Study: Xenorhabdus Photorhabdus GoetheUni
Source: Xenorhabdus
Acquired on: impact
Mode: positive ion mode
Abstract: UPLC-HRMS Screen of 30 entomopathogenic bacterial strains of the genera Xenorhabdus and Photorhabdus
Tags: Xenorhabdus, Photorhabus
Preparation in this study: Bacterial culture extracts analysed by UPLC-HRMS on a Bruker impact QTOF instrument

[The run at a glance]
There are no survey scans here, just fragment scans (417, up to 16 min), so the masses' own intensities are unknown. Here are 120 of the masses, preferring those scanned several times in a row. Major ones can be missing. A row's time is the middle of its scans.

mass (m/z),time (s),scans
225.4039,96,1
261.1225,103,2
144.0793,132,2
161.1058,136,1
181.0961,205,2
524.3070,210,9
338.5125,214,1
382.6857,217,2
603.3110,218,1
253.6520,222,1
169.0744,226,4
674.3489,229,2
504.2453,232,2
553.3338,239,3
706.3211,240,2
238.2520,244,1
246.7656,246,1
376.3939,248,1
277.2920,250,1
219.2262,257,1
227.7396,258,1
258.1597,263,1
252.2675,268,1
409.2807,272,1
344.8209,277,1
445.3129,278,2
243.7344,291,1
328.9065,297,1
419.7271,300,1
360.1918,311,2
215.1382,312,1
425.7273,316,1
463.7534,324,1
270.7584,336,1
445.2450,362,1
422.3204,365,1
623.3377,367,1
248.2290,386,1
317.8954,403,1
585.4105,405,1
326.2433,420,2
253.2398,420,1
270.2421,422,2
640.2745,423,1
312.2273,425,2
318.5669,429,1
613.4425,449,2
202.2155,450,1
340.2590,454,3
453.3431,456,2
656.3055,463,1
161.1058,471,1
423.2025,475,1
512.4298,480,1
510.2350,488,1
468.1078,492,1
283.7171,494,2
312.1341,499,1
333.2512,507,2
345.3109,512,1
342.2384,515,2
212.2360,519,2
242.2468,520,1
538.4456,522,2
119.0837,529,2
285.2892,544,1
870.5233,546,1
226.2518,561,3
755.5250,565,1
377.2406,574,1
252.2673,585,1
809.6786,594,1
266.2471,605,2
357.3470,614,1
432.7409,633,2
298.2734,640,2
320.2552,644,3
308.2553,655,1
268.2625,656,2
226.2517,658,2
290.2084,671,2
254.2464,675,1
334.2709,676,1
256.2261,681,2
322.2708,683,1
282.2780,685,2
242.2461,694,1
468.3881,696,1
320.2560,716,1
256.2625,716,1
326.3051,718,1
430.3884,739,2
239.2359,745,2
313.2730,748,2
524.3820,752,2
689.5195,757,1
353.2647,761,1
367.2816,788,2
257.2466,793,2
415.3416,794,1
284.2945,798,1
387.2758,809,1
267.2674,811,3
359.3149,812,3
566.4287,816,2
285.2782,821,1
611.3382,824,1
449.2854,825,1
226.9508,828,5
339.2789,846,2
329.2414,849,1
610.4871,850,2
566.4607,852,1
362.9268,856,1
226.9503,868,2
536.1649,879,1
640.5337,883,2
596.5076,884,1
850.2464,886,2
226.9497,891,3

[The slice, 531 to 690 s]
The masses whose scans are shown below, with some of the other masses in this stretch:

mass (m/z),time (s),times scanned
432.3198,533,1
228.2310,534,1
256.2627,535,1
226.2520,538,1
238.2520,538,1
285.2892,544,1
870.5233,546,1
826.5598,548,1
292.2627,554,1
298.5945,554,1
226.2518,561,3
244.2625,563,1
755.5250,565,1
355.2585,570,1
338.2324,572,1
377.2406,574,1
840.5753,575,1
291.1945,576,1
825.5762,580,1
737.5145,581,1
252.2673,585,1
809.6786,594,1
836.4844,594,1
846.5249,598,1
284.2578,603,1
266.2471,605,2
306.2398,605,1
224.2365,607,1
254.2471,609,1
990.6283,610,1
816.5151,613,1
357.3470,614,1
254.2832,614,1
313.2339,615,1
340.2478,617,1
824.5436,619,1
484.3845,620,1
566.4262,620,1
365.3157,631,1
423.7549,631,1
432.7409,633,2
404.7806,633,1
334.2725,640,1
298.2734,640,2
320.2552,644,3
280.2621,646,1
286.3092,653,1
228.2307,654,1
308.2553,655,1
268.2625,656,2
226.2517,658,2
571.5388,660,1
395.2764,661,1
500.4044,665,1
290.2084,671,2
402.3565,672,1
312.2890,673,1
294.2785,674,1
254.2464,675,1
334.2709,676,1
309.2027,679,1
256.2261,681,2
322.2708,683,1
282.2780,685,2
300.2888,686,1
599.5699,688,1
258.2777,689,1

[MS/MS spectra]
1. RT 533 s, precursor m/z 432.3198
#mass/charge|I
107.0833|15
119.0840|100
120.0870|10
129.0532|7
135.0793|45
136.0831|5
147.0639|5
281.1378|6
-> Formula candidates: C25H42N3O3+, score 0.15.

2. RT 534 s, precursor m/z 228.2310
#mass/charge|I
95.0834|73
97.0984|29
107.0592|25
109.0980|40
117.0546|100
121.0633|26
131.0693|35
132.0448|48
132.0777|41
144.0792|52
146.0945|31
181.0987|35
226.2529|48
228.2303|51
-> Tentative composition C14H30NO+. This spectrum alone may not be enough to confirm it. Much of the strong signal is not assigned to this ion.

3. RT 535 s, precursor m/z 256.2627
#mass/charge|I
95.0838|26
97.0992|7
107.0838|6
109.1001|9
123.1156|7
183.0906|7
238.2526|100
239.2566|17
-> Likely formula C16H33NO ([M+H]+, ion C16H34NO+). Estimated probability 0.78.
Peaks:
- 238.2526 = C16H32N+ (H2O lost)
- 123.1156 = C9H15+
- 109.1001 = C8H13+
- 107.0838 = C8H11+
- 97.0992 = C7H13+ (C9H21NO lost)
- 95.0838 = C7H11+

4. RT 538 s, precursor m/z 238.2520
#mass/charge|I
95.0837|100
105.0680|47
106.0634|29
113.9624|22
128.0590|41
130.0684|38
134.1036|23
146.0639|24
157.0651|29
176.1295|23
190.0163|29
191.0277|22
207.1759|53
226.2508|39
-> Tentative composition C16H32N+. Much of the strong signal is not assigned to this ion.

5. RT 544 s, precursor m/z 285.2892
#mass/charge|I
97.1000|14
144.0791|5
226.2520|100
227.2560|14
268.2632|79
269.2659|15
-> Likely formula C17H36N2O ([M+H]+, ion C17H37N2O+). Estimated probability 0.73.
Ranked candidates for C17H36N2O [M+H]+:
- CCCCCCCCCCCNCCCCNC(C)=O, p=0.21
- CC(=O)NCCCCCCCCCCCCCCCN (in silico), p=0.04
- none of these, p=0.75
Peaks:
- 268.2632 = C17H34NO+ (NH3 lost)
- 226.2520 = C15H32N+ (C2H5NO lost)
- 97.1000 = C7H13+ (C10H24N2O lost)

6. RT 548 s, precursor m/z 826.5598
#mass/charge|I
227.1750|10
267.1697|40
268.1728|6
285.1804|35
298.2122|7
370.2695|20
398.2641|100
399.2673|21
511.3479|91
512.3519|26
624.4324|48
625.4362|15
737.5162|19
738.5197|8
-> Likely formula C41H75N7O10 ([M+H]+, ion C41H76N7O10+). Estimated probability 1.00. Class: Carboxylic acids and derivatives.
Ranked candidates for C41H75N7O10 [M+H]+:
- Taxlllaid F, CC(C)CCCC(=O)NC(C(=O)NC(C)C(=O)NC(CC(C)C)C(=O)NC(CC(C)C)C(=O)NC(CC(C)C)C(=O)NC(CC(C)C)C(=O)NC(C)C(=O)O)C(C)O, p=0.18
- none of these, p=0.82
Peaks:
- 737.5162 = C38H69N6O8+ (C3H7NO2 lost)

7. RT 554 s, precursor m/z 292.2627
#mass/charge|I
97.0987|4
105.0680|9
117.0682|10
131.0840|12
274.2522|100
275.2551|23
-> Likely formula C19H33NO ([M+H]+, ion C19H34NO+). Estimated probability 0.99.
Peaks:
- 274.2522 = C19H32N+ (H2O lost)
- 131.0840 = C10H11+
- 117.0682 = C9H9+
- 105.0680 = C8H9+ (C11H25NO lost)
- 97.0987 = C7H13+ (C12H21NO lost)

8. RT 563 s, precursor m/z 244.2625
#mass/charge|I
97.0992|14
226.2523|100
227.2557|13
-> Ion formula C15H34NO+; adduct and structure open. Estimated probability 1.00.
Peaks:
- 226.2523 = C15H32N+ (H2O lost)
- 97.0992 = C7H13+

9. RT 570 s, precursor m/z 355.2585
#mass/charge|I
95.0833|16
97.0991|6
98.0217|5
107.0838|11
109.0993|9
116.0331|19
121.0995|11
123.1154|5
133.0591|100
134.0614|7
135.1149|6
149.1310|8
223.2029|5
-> Likely formula C19H34N2O4 ([M+H]+, ion C19H35N2O4+). Estimated probability 0.98. Class: Carboxylic acids and derivatives.
Peaks:
- 223.2029 = C15H27O+ (C4H8N2O3 lost)
- 149.1310 = C11H17+
- 135.1149 = C10H15+
- 133.0591 = C4H9N2O3+
- 123.1154 = C9H15+
- 121.0995 = C9H13+
- 116.0331 = C4H6NO3+
- 109.0993 = C8H13+
- 107.0838 = C8H11+
- 98.0217 = C4H4NO2+
- 97.0991 = C7H13+
- 95.0833 = C7H11+

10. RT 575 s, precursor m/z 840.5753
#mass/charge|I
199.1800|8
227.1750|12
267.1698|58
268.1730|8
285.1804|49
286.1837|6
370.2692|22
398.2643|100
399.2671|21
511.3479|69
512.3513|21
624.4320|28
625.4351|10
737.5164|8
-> Likely formula C42H77N7O10 ([M+H]+, ion C42H78N7O10+). Estimated probability 0.99.
Peaks:
- 199.1800 = C11H23N2O+

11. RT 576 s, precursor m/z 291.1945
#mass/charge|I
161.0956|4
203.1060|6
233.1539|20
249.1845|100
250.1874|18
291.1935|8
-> Ion formula C18H27O3+; adduct and structure open. Estimated probability 1.00.
Ranked candidates:
- COC(=O)CC(O)c1cc(C(C)(C)C)c(O)c(C(C)(C)C)c1 as [M+H-H2O]+, p=0.08
- 1-(3,5-ditert-butyl-4-hydroxyphenyl)butane-1,3-dione, CC(=O)CC(=O)c1cc(C(C)(C)C)c(O)c(C(C)(C)C)c1 as [M+H]+, p=0.05
- none of these, p=0.87
Peaks:
- 291.1935 = C18H27O3+ precursor
- 249.1845 = C16H25O2+ (C2H2O lost)
- 233.1539 = C15H21O2+ (C3H6O lost)
- 203.1060 = C13H15O2+ (C5H12O lost)
- 161.0956 = C11H13O+ (C7H14O2 lost)

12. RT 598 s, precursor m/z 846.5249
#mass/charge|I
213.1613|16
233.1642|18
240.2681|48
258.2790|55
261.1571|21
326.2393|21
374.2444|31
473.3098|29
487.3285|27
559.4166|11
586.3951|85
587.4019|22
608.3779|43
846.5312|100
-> Tentative composition C41H73N7NaO10+. Another ion of the same compound would help confirm this. Estimated probability 0.72.
Peaks:
- 846.5312 = C41H73N7NaO10+ precursor
- 258.2790 = C16H36NO+
- 240.2681 = C16H34N+
- 233.1642 = C14H21N2O+

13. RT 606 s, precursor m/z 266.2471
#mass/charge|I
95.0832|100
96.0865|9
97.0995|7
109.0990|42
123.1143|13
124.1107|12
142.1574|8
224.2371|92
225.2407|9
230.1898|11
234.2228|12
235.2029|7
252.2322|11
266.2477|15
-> Ion formula C17H32NO+; adduct and structure open. Estimated probability 0.99.
Peaks:
- 266.2477 = C17H32NO+ precursor
- 252.2322 = C16H30NO+ (CH2 lost)
- 235.2029 = C16H27O+ (CH5N lost)
- 224.2371 = C15H30N+ (C2H2O lost)
- 142.1574 = C9H20N+ (C8H12O lost)
- 124.1107 = C8H14N+ (C9H18O lost)
- 123.1143 = C9H15+ (C8H17NO lost)
- 109.0990 = C8H13+ (C9H19NO lost)
- 97.0995 = C7H13+ (C10H19NO lost)
- 95.0832 = C7H11+ (C10H21NO lost)

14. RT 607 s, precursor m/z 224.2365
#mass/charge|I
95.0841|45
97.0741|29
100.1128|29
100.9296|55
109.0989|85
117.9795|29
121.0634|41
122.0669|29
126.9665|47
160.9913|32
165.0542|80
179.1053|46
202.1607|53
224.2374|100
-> Tentative composition C15H30N+. Much of the strong signal is not assigned to this ion.

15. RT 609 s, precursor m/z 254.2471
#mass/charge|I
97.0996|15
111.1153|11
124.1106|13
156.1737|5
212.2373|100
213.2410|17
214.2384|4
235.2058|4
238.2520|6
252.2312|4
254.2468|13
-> Ion formula C16H32NO+; adduct and structure open. Estimated probability 0.99.
Peaks:
- 254.2468 = C16H32NO+ precursor
- 212.2373 = C14H30N+ (C2H2O lost)
- 156.1737 = C10H22N+ (C6H10O lost)
- 124.1106 = C8H14N+ (C8H18O lost)
- 111.1153 = C8H15+ (C8H17NO lost)
- 97.0996 = C7H13+ (C9H19NO lost)

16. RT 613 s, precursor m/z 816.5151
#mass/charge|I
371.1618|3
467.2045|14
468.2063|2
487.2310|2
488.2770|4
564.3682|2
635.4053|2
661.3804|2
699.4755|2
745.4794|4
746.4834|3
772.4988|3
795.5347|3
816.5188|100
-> Likely Taxlllaid C, CC(C)CCC(=O)NC1C(=O)NC(C)C(=O)NC(CC(C)C)C(=O)NC(CC(C)C)C(=O)NC(CC(C)C)C(=O)NC(CC(C)C)C(=O)NC(C)C(=O)OC1C or a close isomer (C40H71N7O9, [M+Na]+). Another ion of the same compound would help confirm this. Estimated probability 0.74.

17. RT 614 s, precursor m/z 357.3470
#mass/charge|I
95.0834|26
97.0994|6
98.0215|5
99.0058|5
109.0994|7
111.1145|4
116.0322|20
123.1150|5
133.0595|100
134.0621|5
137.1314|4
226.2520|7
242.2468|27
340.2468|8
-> Small ions: 116.0322 C4H6NO3+, 97.0994 C7H13+.

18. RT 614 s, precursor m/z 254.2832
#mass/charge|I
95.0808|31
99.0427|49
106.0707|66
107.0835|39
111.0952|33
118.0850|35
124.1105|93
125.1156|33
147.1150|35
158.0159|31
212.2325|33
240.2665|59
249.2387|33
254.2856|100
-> No confident match or formula.

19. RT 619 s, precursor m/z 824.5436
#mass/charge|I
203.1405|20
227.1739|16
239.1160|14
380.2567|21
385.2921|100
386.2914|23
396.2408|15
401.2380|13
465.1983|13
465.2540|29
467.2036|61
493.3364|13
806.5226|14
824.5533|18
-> Likely formula C41H73N7O10 ([M+H]+, ion C41H74N7O10+). A better scan would help confirm this. Estimated probability 0.70.
Ranked candidates for C41H73N7O10 [M+H]+:
- CC(C)CC1NC(=O)C(C)NC(=O)C(NC(=O)CCCC(C)CO)C(C)OC(=O)C(C)NC(=O)C(CC(C)C)NC(=O)C(CC(C)C)NC(=O)C(CC(C)C)NC1=O (in silico), p=0.08
- CC(C)CCC(O)C(=O)NC1C(=O)NC(C)C(=O)NC(CC(C)C)C(=O)NC(CC(C)C)C(=O)NC(CC(C)C)C(=O)NC(CC(C)C)C(=O)NC(C)C(=O)OC1C (in silico), p=0.03
- none of these, p=0.89
Peaks:
- 806.5226 = C41H72N7O9+ (H2O lost)
- 467.2036 = C16H31N6O10+
- 465.1983 = C21H29N4O8+
- 386.2914 = C22H36N5O+
- 239.1160 = C15H15N2O+
- 227.1739 = C12H23N2O2+
- 203.1405 = C14H19O+

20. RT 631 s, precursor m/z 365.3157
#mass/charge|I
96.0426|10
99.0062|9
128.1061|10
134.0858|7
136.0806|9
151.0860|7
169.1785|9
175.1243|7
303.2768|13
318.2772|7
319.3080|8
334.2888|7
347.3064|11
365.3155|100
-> Losses from the precursor: H2O to 347.3064, CH2O2 to 319.3080.

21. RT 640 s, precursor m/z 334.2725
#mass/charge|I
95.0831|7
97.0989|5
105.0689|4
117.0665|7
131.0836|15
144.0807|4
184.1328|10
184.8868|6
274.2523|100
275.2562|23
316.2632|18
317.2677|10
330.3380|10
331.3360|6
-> Likely formula C21H35NO2 ([M+H]+, ion C21H36NO2+). Estimated probability 0.93.
Peaks:
- 316.2632 = C21H34NO+ (H2O lost)
- 274.2523 = C19H32N+ (C2H4O2 lost)
- 184.1328 = C10H18NO2+ (C11H18 lost)
- 144.0807 = C10H10N+
- 131.0836 = C10H11+
- 105.0689 = C8H9+
- 97.0989 = C7H13+
- 95.0831 = C7H11+

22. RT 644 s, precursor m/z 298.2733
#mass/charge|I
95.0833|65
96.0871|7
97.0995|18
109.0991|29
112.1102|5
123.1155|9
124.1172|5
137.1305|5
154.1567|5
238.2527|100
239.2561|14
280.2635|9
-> Likely formula C18H35NO2 ([M+H]+, ion C18H36NO2+). Estimated probability 0.72.
Ranked candidates for C18H35NO2 [M+H]+:
- CC(=O)NCCCCCCCC=CCCCCCCCO (in silico), p=0.12
- C=CCCCCCCCCCCCC(O)C(C)NC(C)=O (in silico), p=0.03
- none of these, p=0.85
Peaks:
- 280.2635 = C18H34NO+ (H2O lost)
- 238.2527 = C16H32N+ (C2H4O2 lost)
- 154.1567 = C10H20N+ (C8H16O2 lost)
- 137.1305 = C10H17+ (C8H19NO2 lost)
- 123.1155 = C9H15+ (C9H21NO2 lost)
- 112.1102 = C7H14N+ (C11H22O2 lost)
- 109.0991 = C8H13+ (C10H23NO2 lost)
- 97.0995 = C7H13+
- 95.0833 = C7H11+

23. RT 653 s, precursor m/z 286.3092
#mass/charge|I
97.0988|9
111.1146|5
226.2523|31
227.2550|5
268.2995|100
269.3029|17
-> Tentatively 1-aminooctadecan-4-ol, CCCCCCCCCCCCCCC(O)CCCN or a related isomer (C18H39NO, [M+H]+). Estimated probability 0.52.
Peaks:
- 268.2995 = C18H38N+ (H2O lost)
- 226.2523 = C15H32N+ (C3H8O lost)
- 111.1146 = C8H15+
- 97.0988 = C7H13+

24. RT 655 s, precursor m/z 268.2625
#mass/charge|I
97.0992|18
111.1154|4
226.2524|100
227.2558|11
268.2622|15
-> Ion formula C17H34NO+; adduct and structure open. Estimated probability 0.97.
Ranked candidates for C17H33NO [M+H]+:
- CCCCC=CCCCCCCCCCNC(C)=O (in silico), p=0.17
- none of these, p=0.83
Peaks:
- 268.2622 = C17H34NO+ precursor
- 226.2524 = C15H32N+ (C2H2O lost)
- 111.1154 = C8H15+ (C9H19NO lost)
- 97.0992 = C7H13+ (C10H21NO lost)

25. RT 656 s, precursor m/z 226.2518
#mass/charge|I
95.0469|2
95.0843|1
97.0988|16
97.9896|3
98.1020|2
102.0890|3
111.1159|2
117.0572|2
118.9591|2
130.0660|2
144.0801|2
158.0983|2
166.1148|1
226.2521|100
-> Tentative composition C15H32N+. May be an in-source fragment. Estimated probability 0.60.
Peaks:
- 226.2521 = C15H32N+ precursor
- 111.1159 = C8H15+ (C7H17N lost)
- 97.0988 = C7H13+ (C8H19N lost)
- 95.0843 = C7H11+

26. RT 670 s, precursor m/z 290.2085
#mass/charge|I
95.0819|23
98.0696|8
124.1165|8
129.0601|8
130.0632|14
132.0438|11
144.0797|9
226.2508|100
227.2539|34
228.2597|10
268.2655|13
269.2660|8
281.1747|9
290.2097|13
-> No confident match or formula.

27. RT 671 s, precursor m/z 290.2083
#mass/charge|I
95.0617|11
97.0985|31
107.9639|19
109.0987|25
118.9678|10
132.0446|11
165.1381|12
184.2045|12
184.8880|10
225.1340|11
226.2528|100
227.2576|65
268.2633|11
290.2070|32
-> Small ions: 97.0985 C7H13+.

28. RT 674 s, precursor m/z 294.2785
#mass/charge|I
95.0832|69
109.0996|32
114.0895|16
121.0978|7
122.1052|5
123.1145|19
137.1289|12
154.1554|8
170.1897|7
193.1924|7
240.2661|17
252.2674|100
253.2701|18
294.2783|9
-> Formula candidates: C19H36NO+, score 0.80. The first would be C19H35NO as [M+H]+. Under C19H36NO+: fragment formulas: 252.2674 C17H34N+, 240.2661 C16H34N+, 193.1924 C14H25+, 170.1897 C11H24N+, 123.1145 C9H15+, 114.0895 C6H12NO+, 109.0996 C8H13+, 95.0832 C7H11+. Losses from the precursor: C2H2O to 252.2674.

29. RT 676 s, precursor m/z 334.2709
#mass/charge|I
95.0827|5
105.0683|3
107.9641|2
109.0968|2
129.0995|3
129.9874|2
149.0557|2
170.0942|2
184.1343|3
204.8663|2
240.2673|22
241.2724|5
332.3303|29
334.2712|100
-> Tentative composition C19H37NNaO2+. Another ion of the same compound would help confirm this.

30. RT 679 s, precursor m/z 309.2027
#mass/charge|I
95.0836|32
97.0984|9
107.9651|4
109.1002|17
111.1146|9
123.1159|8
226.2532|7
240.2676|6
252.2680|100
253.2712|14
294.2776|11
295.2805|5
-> Small ions: 111.1146 C8H15+, 97.0984 C7H13+.

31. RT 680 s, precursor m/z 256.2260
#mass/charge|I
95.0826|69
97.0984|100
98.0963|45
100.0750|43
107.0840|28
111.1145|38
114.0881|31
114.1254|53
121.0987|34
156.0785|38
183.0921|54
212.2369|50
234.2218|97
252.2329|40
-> Tentative composition C15H30NO2+. Much of the strong signal is not assigned to this ion.

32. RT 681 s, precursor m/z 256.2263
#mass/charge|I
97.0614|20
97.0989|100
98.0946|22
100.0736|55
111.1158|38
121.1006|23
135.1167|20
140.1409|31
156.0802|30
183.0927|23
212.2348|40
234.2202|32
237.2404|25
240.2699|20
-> Tentative composition C15H30NO2+.

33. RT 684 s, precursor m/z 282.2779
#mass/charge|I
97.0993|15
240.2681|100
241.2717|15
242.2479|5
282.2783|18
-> Ion formula C18H36NO+; adduct and structure open. Estimated probability 1.00.
Peaks:
- 282.2783 = C18H36NO+ precursor
- 242.2479 = C15H32NO+ (C3H4 lost)
- 240.2681 = C16H34N+ (C2H2O lost)
- 97.0993 = C7H13+ (C11H23NO lost)

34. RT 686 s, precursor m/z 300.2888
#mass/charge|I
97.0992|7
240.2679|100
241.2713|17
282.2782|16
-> Ion formula C18H38NO2+; adduct and structure open. Estimated probability 1.00.
Peaks:
- 282.2782 = C18H36NO+ (H2O lost)
- 240.2679 = C16H34N+ (C2H4O2 lost)
- 97.0992 = C7H13+

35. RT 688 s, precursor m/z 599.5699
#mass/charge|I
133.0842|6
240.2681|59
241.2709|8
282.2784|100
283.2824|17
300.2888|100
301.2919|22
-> Ion formula C36H75N2O4+; adduct and structure open. Estimated probability 1.00.
Peaks:
- 300.2888 = C18H38NO2+
- 282.2784 = C18H36NO+
- 240.2681 = C16H34N+

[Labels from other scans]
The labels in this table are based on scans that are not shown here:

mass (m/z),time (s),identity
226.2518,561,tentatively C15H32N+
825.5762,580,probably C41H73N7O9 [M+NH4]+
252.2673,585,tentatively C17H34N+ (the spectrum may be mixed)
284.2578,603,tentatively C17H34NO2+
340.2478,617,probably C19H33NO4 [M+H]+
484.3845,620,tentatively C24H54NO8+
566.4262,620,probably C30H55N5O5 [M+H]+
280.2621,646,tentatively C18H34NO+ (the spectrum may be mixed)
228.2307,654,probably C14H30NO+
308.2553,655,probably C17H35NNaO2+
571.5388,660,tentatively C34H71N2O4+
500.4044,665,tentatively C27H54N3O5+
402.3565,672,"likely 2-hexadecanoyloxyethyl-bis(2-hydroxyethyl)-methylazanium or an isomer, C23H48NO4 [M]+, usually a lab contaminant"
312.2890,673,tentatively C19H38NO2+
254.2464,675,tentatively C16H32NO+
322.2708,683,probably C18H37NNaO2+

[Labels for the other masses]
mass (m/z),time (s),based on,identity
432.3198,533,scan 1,unknown
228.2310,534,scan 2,tentatively C14H30NO+ (the spectrum may be mixed)
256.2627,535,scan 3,probably C16H33NO [M+H]+
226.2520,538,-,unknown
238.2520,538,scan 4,tentatively C16H32N+ (the spectrum may be mixed)
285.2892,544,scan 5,probably C17H36N2O [M+H]+
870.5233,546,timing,probably [M+2Na-H]+ of the molecule that gives 826.5598 (C41H75N7O10)
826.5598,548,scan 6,probably C41H75N7O10 [M+H]+
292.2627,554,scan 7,probably C19H33NO [M+H]+
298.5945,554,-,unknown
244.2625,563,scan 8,C15H34NO+
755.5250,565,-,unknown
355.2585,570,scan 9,probably C19H34N2O4 [M+H]+
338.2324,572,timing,probably [M+H-NH3]+ of the molecule that gives 355.2585 (C19H34N2O4)
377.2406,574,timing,probably [M+Na]+ of the molecule that gives 355.2585 (C19H34N2O4)
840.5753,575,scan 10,probably C42H77N7O10 [M+H]+
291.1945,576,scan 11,C18H27O3+
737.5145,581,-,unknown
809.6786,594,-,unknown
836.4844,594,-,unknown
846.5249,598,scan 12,tentatively C41H73N7NaO10+
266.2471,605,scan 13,C17H32NO+
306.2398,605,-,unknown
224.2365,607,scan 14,tentatively C15H30N+ (the spectrum may be mixed)
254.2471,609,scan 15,C16H32NO+
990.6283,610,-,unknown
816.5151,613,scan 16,"likely Taxlllaid C or an isomer, C40H71N7O9 [M+Na]+"
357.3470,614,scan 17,unknown
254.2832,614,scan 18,unknown
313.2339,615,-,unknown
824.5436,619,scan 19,probably C41H73N7O10 [M+H]+
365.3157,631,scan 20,unknown
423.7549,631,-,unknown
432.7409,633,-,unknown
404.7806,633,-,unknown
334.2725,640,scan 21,probably C21H35NO2 [M+H]+
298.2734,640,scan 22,probably C18H35NO2 [M+H]+
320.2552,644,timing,probably [M+Na]+ of the molecule that gives 298.2734 (C18H35NO2)
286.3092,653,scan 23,"tentatively 1-aminooctadecan-4-ol or an isomer, C18H39NO [M+H]+"
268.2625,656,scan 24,C17H34NO+
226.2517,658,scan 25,tentatively C15H32N+
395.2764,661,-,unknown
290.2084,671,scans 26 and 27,unknown
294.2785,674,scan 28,unknown
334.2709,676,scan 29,tentatively C19H37NNaO2+
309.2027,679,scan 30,unknown
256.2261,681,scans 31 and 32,tentatively C15H30NO2+ (the spectrum may be mixed)
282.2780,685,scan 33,C18H36NO+
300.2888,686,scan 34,C18H38NO2+
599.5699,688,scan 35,C36H75N2O4+
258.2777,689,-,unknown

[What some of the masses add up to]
- At 548 s, 2 masses probably come from one molecule, C41H75N7O10: 826.5598 [M+H]+ and 870.5233 [M+2Na-H]+.
- At 570 s, 3 masses probably come from one molecule, C19H34N2O4: 355.2585 [M+H]+, 377.2406 [M+Na]+ and 338.2324 [M+H-NH3]+.
- At 640 s, 2 masses probably come from one molecule, C18H35NO2: 298.2734 [M+H]+ and 320.2552 [M+Na]+.